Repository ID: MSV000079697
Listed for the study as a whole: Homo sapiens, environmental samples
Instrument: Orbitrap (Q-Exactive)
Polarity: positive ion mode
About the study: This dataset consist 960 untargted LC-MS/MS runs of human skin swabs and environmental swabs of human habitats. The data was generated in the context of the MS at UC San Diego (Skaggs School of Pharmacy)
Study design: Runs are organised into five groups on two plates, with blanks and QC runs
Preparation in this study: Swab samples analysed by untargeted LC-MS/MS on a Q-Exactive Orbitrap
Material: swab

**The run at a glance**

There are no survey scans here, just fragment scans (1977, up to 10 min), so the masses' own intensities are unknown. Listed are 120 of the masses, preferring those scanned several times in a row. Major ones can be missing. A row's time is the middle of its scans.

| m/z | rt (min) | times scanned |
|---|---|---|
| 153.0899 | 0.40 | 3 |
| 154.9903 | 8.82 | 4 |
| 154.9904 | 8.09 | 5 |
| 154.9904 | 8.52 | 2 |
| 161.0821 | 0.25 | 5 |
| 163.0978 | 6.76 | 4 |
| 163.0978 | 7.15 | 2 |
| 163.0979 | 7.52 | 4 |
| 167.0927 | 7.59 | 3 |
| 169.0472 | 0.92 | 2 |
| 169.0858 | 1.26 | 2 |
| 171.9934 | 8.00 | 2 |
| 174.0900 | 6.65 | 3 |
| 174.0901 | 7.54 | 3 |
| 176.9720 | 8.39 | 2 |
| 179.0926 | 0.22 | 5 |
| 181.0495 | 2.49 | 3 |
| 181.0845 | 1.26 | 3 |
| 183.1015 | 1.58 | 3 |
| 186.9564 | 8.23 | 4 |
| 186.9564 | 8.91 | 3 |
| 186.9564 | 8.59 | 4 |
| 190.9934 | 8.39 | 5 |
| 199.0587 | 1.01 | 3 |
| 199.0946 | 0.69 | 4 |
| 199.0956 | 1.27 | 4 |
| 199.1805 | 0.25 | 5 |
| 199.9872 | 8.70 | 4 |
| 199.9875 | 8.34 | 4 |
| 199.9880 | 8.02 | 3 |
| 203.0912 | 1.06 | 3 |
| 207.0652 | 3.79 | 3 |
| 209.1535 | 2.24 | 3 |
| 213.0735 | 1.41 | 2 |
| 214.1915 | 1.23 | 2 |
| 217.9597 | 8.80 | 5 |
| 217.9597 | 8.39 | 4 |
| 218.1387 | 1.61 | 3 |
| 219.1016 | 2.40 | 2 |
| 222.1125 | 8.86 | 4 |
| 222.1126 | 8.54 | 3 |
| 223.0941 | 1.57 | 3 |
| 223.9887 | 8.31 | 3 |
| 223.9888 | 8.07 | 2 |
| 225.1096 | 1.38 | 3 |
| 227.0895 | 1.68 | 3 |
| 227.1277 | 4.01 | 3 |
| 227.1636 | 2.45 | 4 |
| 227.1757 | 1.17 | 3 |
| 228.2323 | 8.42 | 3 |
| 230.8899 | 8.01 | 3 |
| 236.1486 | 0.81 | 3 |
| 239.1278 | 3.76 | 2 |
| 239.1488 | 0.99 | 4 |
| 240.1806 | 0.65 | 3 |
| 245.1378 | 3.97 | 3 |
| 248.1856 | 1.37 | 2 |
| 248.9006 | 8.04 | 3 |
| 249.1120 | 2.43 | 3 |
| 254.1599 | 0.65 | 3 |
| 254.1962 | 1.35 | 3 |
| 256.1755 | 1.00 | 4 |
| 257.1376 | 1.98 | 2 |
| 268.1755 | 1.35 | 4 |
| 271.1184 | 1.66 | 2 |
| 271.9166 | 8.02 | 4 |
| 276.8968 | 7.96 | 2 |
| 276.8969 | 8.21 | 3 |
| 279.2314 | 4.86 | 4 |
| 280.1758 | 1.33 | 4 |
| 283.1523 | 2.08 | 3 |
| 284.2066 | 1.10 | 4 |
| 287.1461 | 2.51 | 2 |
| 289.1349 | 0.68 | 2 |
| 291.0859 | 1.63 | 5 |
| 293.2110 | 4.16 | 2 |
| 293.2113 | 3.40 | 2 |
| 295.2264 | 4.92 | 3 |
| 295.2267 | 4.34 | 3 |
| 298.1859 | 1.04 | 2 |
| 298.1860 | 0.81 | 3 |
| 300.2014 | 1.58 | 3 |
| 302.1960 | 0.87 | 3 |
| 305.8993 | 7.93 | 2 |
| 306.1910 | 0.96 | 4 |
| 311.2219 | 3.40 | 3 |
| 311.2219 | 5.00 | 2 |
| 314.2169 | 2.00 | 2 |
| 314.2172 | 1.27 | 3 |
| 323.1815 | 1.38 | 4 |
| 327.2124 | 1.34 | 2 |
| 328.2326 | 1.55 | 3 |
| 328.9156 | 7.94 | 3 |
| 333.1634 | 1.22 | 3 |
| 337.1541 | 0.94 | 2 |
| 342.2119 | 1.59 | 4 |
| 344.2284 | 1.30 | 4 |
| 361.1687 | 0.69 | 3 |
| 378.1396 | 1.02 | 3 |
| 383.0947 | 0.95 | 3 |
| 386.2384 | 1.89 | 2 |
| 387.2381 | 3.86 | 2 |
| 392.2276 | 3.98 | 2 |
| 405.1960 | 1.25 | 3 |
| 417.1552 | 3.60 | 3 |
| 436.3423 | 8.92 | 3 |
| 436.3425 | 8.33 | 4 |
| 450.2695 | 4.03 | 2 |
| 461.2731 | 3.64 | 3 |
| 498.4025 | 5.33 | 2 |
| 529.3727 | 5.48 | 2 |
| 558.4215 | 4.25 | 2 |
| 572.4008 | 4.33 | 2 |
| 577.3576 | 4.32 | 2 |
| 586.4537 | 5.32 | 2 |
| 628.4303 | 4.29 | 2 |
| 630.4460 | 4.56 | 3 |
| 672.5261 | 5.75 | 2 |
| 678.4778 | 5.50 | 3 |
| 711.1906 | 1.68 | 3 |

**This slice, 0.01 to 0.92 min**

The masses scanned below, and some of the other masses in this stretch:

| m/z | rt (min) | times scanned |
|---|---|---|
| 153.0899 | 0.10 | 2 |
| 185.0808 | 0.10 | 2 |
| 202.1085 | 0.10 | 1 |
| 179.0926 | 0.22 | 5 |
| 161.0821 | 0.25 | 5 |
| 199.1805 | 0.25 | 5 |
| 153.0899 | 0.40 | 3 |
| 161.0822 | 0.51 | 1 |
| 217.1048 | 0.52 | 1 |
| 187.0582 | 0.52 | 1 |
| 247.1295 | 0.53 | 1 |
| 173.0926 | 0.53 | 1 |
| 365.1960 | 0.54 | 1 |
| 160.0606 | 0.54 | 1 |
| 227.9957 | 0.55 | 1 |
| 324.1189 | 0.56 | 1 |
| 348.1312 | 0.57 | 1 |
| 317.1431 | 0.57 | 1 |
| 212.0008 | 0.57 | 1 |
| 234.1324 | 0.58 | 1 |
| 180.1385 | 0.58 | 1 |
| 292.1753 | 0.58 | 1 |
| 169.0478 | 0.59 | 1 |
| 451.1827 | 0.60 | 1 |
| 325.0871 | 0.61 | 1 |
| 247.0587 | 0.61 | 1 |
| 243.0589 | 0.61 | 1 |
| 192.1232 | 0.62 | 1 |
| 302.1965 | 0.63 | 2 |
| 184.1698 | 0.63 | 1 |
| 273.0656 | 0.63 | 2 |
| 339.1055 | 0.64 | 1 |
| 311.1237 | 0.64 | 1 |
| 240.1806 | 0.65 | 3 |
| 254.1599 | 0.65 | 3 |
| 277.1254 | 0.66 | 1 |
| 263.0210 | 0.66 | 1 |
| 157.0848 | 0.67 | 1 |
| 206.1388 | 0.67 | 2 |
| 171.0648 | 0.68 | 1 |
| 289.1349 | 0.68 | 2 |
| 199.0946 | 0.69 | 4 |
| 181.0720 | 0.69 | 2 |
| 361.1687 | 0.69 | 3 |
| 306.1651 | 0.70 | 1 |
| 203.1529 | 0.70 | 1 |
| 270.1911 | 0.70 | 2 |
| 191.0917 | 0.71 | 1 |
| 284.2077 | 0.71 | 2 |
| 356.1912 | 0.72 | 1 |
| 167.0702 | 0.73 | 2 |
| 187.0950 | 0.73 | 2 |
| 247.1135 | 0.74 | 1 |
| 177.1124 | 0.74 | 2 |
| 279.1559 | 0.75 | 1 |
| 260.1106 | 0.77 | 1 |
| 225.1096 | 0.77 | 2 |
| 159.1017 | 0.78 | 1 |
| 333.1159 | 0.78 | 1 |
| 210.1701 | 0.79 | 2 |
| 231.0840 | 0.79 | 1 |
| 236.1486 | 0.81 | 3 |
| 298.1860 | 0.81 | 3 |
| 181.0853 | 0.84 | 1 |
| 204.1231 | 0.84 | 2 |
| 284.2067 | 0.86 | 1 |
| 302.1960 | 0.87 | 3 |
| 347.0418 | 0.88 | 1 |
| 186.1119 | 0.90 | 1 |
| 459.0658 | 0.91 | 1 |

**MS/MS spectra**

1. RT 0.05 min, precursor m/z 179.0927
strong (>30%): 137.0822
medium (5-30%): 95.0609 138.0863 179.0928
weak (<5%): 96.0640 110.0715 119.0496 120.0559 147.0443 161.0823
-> Fragment formulas: 137.0822 C6H9N4+, 120.0559 C6H6N3+, 95.0609 C5H7N2+. The ion is C8H11N4O+. Confidence 1.00.

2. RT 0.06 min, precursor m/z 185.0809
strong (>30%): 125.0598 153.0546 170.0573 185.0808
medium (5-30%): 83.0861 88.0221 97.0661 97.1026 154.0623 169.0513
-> Fragment formulas: 153.0546 C8H9O3+, 125.0598 C7H9O2+, 83.0861 C6H11+. Ion C9H13O4+, likely [M+H]+ of C9H12O4; structure open. Confidence 0.99. Likely class: Phenols.

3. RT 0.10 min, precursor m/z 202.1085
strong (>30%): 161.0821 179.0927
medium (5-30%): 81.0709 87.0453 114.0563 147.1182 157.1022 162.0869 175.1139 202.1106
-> Fragment formulas: 161.0821 C8H9N4+, 81.0709 C6H9+. The ion is C10H12N5+. Confidence 0.99.

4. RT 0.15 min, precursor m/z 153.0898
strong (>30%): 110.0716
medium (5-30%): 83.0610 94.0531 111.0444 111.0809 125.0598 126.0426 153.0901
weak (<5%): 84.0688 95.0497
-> Assigned product ions: 125.0598 C7H9O2+, 111.0809 C7H11O+, 111.0444 C6H7O2+. Ion C9H13O2+, likely [M+H]+ of C9H12O2; structure open.

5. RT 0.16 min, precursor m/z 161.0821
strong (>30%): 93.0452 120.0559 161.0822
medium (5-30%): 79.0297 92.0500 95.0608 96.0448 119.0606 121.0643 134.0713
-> Assigned ions: 120.0559 C6H6N3+, 93.0452 C5H5N2+. The ion is C8H9N4+. Confidence 0.97.

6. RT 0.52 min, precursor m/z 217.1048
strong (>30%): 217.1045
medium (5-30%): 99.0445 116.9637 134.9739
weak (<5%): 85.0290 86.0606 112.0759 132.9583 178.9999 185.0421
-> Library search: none. Formula: undetermined. Low-mass fragments fit 112.0759 C6H10NO+, 86.0606 C4H8NO+.

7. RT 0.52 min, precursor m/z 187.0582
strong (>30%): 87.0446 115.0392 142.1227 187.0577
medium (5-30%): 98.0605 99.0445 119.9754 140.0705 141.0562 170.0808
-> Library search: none. Formula: undetermined. Low-mass fragments fit 115.0392 C5H7O3+, 87.0446 C4H7O2+.

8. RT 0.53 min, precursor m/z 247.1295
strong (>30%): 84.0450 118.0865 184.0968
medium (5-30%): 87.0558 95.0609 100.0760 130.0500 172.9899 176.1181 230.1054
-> Ion C10H19N2O5+, likely [M+H]+ of C10H18N2O5; structure open. This scan alone may not settle the call. Confidence 0.78.
Possible structures for C10H18N2O5 [M+H]+ (probability): 0.06 gamma-glutamylvaline, CC(C)C(NC(=O)CCC(N)C(=O)O)C(=O)O; 0.04 2-amino-5-[[(1S)-1-carboxybutyl]amino]-5-oxopentanoic acid, CCCC(NC(=O)CCC(N)C(=O)O)C(=O)O; 0.90 none of these

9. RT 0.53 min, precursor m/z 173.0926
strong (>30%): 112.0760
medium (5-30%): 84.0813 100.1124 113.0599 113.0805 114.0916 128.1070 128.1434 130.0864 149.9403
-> Ion C7H13N2O3+, likely [M+H]+ of C7H12N2O3; structure open. Confidence 0.85.

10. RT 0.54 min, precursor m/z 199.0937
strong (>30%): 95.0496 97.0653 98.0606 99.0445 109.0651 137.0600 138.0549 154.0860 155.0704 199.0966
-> Assigned product ions: 109.0651 C7H9O+, 99.0445 C5H7O2+, 95.0496 C6H7O+. Best ion formula, uncertain: C10H15O4+.

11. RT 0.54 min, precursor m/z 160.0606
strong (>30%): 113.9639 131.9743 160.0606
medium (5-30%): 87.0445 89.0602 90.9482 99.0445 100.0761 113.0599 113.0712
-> Best ion formula, uncertain: C6H10NO4+. This spectrum alone may not be enough to confirm it. Much of the strong signal is not assigned to this ion.

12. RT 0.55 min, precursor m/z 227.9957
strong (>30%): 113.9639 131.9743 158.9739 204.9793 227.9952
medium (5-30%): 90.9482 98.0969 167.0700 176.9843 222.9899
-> Likely iron adduct ion: FeC7H10NO4+. Confidence 0.77.

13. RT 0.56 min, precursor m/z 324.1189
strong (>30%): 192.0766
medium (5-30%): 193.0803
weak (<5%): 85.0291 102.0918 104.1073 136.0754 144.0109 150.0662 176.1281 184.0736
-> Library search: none. Formula candidates: C14H18N3O6+, score 0.81. If right, neutral C14H17N3O6, [M+H]+. Losses from the precursor: C5H8O4 to 192.0766.

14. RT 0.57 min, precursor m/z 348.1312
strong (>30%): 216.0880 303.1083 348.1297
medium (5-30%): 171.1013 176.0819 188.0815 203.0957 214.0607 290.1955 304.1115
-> Fragment formulas: 303.1083 C14H15N4O4+, 214.0607 C11H8N3O2+. [M+H]+ of C15H17N5O5; probably Kinetin Riboside, OCC1OC(n2cnc3c(NCc4ccco4)ncnc32)C(O)C1O or a near isomer. Confidence 0.89.
Possible structures for C15H17N5O5 [M+H]+ (probability): 0.47 Kinetin Riboside, OCC1OC(n2cnc3c(NCc4ccco4)ncnc32)C(O)C1O; 0.06 CC#Cc1nc(N)c2c(C(N)=O)cn(C3OC(CO)C(O)C3O)c2n1; 0.47 none of these

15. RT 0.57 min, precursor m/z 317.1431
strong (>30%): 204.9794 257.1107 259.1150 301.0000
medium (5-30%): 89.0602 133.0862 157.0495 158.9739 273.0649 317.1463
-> Likely calcium adduct ion: CaC14H28NO2Cl+. Confidence 0.53.

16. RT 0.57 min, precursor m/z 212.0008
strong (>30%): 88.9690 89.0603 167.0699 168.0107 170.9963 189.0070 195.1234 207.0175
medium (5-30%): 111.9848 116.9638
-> Likely iron adduct ion: FeC7H10NO3+. This scan alone may not settle the call. Confidence 0.91.

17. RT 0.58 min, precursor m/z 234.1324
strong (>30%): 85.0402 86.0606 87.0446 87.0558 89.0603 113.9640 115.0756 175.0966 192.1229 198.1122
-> Best ion formula, uncertain: C10H20NO5+. This scan alone may not settle the call.

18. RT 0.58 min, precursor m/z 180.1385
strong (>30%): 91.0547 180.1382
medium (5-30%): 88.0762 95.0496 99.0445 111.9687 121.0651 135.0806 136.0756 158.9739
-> Assigned ions: 135.0806 C9H11O+, 91.0547 C7H7+, 88.0762 C4H10NO+. Best ion formula, uncertain: C11H18NO+. Confidence 0.87.

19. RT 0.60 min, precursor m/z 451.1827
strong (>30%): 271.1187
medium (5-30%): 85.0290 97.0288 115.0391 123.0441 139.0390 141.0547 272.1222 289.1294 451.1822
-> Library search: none. Formula: undetermined. Losses from the precursor: C6H12O6 to 271.1187. Low-mass fragments fit 141.0547 C7H9O3+, 123.0441 C7H7O2+, 115.0391 C5H7O3+, 97.0288 C5H5O2+, 85.0290 C4H5O2+.

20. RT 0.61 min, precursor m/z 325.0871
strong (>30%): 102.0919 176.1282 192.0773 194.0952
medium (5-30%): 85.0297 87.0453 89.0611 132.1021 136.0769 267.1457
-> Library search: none. Formula: undetermined. Low-mass fragments fit 102.0919 C5H12NO+.

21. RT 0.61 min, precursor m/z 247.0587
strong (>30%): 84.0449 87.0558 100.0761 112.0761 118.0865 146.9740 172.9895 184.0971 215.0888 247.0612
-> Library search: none. Formula: undetermined. Low-mass fragments fit 118.0865 C5H12NO2+, 112.0761 C6H10NO+, 100.0761 C5H10NO+, 87.0558 C3H7N2O+, 84.0449 C4H6NO+.

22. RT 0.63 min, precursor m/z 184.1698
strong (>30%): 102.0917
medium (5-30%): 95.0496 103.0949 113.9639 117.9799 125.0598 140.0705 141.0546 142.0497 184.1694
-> Assigned ions: 102.0917 C5H12NO+, 95.0496 C6H7O+. Ion C11H22NO+, likely [M+H]+ of C11H21NO; structure open. Confidence 0.74.

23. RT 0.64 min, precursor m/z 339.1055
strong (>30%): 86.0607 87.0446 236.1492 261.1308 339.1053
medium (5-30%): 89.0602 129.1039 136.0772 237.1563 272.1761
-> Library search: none. Formula: undetermined. Low-mass fragments fit 89.0602 C4H9O2+, 87.0446 C4H7O2+, 86.0607 C4H8NO+.

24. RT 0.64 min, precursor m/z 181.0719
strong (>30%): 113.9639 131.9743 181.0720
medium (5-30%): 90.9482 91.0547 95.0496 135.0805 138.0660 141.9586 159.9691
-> Best ion formula, uncertain: C7H9N4O2+. Much of the strong signal is not assigned to this ion.

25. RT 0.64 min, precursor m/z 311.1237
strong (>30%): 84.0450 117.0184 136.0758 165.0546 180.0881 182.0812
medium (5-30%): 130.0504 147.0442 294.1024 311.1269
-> C14H18N2O6, [M+H]+: Glutamyltyrosine or an isomer (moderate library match). NC(CCC(O)=NC(Cc1ccc(O)cc1)C(=O)O)C(=O)O

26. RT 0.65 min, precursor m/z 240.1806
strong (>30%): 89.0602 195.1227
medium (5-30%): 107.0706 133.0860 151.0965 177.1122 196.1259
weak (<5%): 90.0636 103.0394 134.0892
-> Fragment formulas: 195.1227 C8H19O5+, 151.0965 C6H15O4+, 107.0706 C4H11O3+, 89.0602 C4H9O2+. Likely 3,6,9,12-Tetraoxatetradecan-1-ol, CCOCCOCCOCCOCCO (C10H22O5, [M+NH4]+). Confidence 0.73. Likely class: Organooxygen compounds.
Possible structures for C10H22O5 [M+NH4]+ (probability): 0.73 3,6,9,12-Tetraoxatetradecan-1-ol, CCOCCOCCOCCOCCO; 0.27 none of these

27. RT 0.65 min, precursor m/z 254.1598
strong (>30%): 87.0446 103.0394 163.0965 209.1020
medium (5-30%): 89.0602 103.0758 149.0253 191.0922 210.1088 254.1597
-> Fragments: 209.1020 C8H17O6+, 163.0965 C7H15O4+. Ion C10H24NO6+, likely [M+NH4]+ of C10H20O6; structure open. Confidence 0.79.

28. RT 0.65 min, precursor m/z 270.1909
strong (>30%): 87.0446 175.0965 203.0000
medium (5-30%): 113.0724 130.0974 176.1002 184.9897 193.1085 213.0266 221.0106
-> Ion C11H28NO6+, likely [M+NH4]+ of C11H24O6; structure open. This scan alone may not settle the call. Confidence 0.74.

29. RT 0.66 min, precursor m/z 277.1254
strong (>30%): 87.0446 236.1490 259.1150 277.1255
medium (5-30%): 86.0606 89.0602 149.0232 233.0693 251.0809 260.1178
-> Best ion formula, uncertain: C10H22NaO7+. This spectrum alone may not be enough to confirm it. Confidence 0.54.

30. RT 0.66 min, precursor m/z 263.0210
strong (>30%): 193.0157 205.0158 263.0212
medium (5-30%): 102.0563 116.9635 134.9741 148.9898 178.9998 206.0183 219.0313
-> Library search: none. Formula: undetermined. Losses from the precursor: CO2 to 219.0313, C6H10O4 to 116.9635.

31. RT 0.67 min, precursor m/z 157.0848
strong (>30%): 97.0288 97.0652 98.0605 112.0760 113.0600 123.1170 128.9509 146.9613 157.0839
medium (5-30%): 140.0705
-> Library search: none. Formula: undetermined. Low-mass fragments fit 113.0600 C6H9O2+, 112.0760 C6H10NO+, 98.0605 C5H8NO+, 97.0652 C6H9O+, 97.0288 C5H5O2+.

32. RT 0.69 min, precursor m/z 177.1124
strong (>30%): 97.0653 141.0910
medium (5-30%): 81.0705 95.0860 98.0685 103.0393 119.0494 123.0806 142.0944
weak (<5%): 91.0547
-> Ion C8H17O4+, likely [M+H]+ of C8H16O4; structure open. Confidence 0.96.
Possible structures for C8H16O4 [M+H]+ (probability): 0.18 CC(O)C1(O)CCC(O)OC1C (in silico); 0.04 2,3-Dihydropyrenophorolic acid, CC(O)CCC(O)CCC(=O)O; 0.78 none of these

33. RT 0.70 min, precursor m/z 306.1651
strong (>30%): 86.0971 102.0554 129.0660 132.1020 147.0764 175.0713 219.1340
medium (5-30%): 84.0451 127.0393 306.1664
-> Fragments: 175.0713 C6H11N2O4+, 147.0764 C5H11N2O3+, 132.1020 C6H14NO2+, 86.0971 C5H12N+. Ion C12H24N3O6+, likely [M+H]+ of C12H23N3O6; structure open. Confidence 0.96. Likely class: Polypeptides.
Possible structures for C12H23N3O6 [M+H]+ (probability): 0.14 Ser-Ser-Leu, CC(C)CC(NC(=O)C(CO)NC(=O)C(N)CO)C(=O)O; 0.07 Ser-Ser-Ile, CCC(C)C(NC(=O)C(CO)NC(=O)C(N)CO)C(=O)O; 0.79 none of these

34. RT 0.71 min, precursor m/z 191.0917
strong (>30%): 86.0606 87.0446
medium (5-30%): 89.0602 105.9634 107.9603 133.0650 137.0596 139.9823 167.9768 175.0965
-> Assigned product ions: 137.0596 C8H9O2+, 89.0602 C4H9O2+, 87.0446 C4H7O2+. Best ion formula, uncertain: C8H15O5+.

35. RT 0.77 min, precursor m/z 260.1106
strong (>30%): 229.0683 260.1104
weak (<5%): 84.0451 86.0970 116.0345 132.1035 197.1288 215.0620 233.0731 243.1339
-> [M+Na]+ of C9H19NO6; best candidate, uncertain: 2-[2-[2-(2-hydroxyethoxy)ethoxy]ethoxy]ethyl carbamate, NC(=O)OCCOCCOCCOCCO. This ion alone may not settle the call. Confidence 0.66.

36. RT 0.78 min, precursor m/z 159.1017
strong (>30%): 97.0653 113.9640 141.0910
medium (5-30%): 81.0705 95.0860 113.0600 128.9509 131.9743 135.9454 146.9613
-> Assigned ions: 141.0910 C8H13O2+, 97.0653 C6H9O+. Ion C8H15O3+, likely [M+H]+ of C8H14O3; structure open. Confidence 0.99.

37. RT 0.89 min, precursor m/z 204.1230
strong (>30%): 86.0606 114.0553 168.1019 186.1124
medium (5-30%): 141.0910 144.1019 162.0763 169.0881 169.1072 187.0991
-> Assigned ions: 186.1124 C9H16NO3+, 168.1019 C9H14NO2+, 144.1019 C7H14NO2+, 141.0910 C8H13O2+, 114.0553 C5H8NO2+, 86.0606 C4H8NO+. The ion is C9H18NO4+. Confidence 0.99.

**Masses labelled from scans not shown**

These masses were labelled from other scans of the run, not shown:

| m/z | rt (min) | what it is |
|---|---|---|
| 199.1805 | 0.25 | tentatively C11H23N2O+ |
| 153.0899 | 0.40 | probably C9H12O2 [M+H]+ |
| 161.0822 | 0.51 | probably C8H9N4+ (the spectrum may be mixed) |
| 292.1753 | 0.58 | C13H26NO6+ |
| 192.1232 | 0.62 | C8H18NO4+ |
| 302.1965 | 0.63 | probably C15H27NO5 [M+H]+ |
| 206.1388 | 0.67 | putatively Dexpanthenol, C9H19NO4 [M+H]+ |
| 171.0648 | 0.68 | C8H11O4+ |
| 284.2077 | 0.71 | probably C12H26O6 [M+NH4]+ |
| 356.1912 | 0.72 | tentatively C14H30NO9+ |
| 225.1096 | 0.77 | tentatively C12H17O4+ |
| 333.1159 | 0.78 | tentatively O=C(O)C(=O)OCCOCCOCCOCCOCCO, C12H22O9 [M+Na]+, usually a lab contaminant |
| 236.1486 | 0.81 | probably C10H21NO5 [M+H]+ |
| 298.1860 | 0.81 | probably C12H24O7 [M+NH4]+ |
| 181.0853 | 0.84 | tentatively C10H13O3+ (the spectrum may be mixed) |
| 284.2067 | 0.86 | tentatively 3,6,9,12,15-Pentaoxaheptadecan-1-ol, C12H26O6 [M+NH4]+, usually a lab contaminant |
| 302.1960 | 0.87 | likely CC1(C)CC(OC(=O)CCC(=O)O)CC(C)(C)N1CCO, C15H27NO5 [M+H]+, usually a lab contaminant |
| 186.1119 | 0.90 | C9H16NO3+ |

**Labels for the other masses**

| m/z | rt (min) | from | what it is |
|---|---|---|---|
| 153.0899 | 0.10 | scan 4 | probably C9H12O2 [M+H]+ |
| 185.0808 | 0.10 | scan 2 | probably C9H12O4 [M+H]+ |
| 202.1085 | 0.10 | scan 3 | C10H12N5+ |
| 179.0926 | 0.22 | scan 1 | C8H11N4O+ |
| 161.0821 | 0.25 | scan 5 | C8H9N4+ |
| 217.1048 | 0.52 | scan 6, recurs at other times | unknown (perhaps background, or a peak's tail) |
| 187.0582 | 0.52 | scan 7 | unknown |
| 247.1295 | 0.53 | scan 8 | probably C10H18N2O5 [M+H]+ |
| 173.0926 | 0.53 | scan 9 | probably C7H12N2O3 [M+H]+ |
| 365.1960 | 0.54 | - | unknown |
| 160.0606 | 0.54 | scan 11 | tentatively C6H10NO4+ (the spectrum may be mixed) |
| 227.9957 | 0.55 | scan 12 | probably an iron adduct ion |
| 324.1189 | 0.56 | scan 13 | unknown |
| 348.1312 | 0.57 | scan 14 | likely Kinetin Riboside or an isomer, C15H17N5O5 [M+H]+ |
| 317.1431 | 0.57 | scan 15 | probably a calcium adduct ion |
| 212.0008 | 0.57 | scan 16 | probably an iron adduct ion |
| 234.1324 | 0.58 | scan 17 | tentatively C10H20NO5+ |
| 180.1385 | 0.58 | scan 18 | tentatively C11H18NO+ |
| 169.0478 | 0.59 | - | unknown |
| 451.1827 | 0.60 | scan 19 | unknown |
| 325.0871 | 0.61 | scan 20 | unknown |
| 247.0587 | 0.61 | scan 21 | unknown |
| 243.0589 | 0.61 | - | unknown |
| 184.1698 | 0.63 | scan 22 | probably C11H21NO [M+H]+ |
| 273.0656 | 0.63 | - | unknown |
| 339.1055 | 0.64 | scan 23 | unknown |
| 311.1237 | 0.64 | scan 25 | tentatively Glutamyltyrosine or an isomer, C14H18N2O6 [M+H]+ |
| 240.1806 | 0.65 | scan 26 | likely 3,6,9,12-Tetraoxatetradecan-1-ol, C10H22O5 [M+NH4]+, usually a lab contaminant |
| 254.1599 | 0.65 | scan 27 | probably C10H20O6 [M+NH4]+ |
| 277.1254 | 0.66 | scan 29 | tentatively C10H22NaO7+ |
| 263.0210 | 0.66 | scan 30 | unknown |
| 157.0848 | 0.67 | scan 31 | unknown |
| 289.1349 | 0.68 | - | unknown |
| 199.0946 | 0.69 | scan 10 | tentatively C10H15O4+ |
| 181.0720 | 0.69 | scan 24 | tentatively C7H9N4O2+ (the spectrum may be mixed) |
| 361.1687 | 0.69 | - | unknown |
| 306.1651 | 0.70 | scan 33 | probably C12H23N3O6 [M+H]+ |
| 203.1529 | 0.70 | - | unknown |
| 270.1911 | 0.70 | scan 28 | probably C11H24O6 [M+NH4]+ |
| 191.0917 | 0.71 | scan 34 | tentatively C8H15O5+ |
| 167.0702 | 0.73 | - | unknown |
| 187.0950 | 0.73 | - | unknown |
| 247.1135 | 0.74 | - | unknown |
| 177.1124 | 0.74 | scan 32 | probably C8H16O4 [M+H]+ |
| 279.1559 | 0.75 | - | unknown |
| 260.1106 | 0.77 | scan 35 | tentatively 2-[2-[2-(2-hydroxyethoxy)ethoxy]ethoxy]ethyl carbamate, C9H19NO6 [M+Na]+, usually a lab contaminant |
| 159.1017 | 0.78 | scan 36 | probably C8H14O3 [M+H]+ |
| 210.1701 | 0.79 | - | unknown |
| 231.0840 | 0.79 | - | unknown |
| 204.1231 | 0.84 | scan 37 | C9H18NO4+ |
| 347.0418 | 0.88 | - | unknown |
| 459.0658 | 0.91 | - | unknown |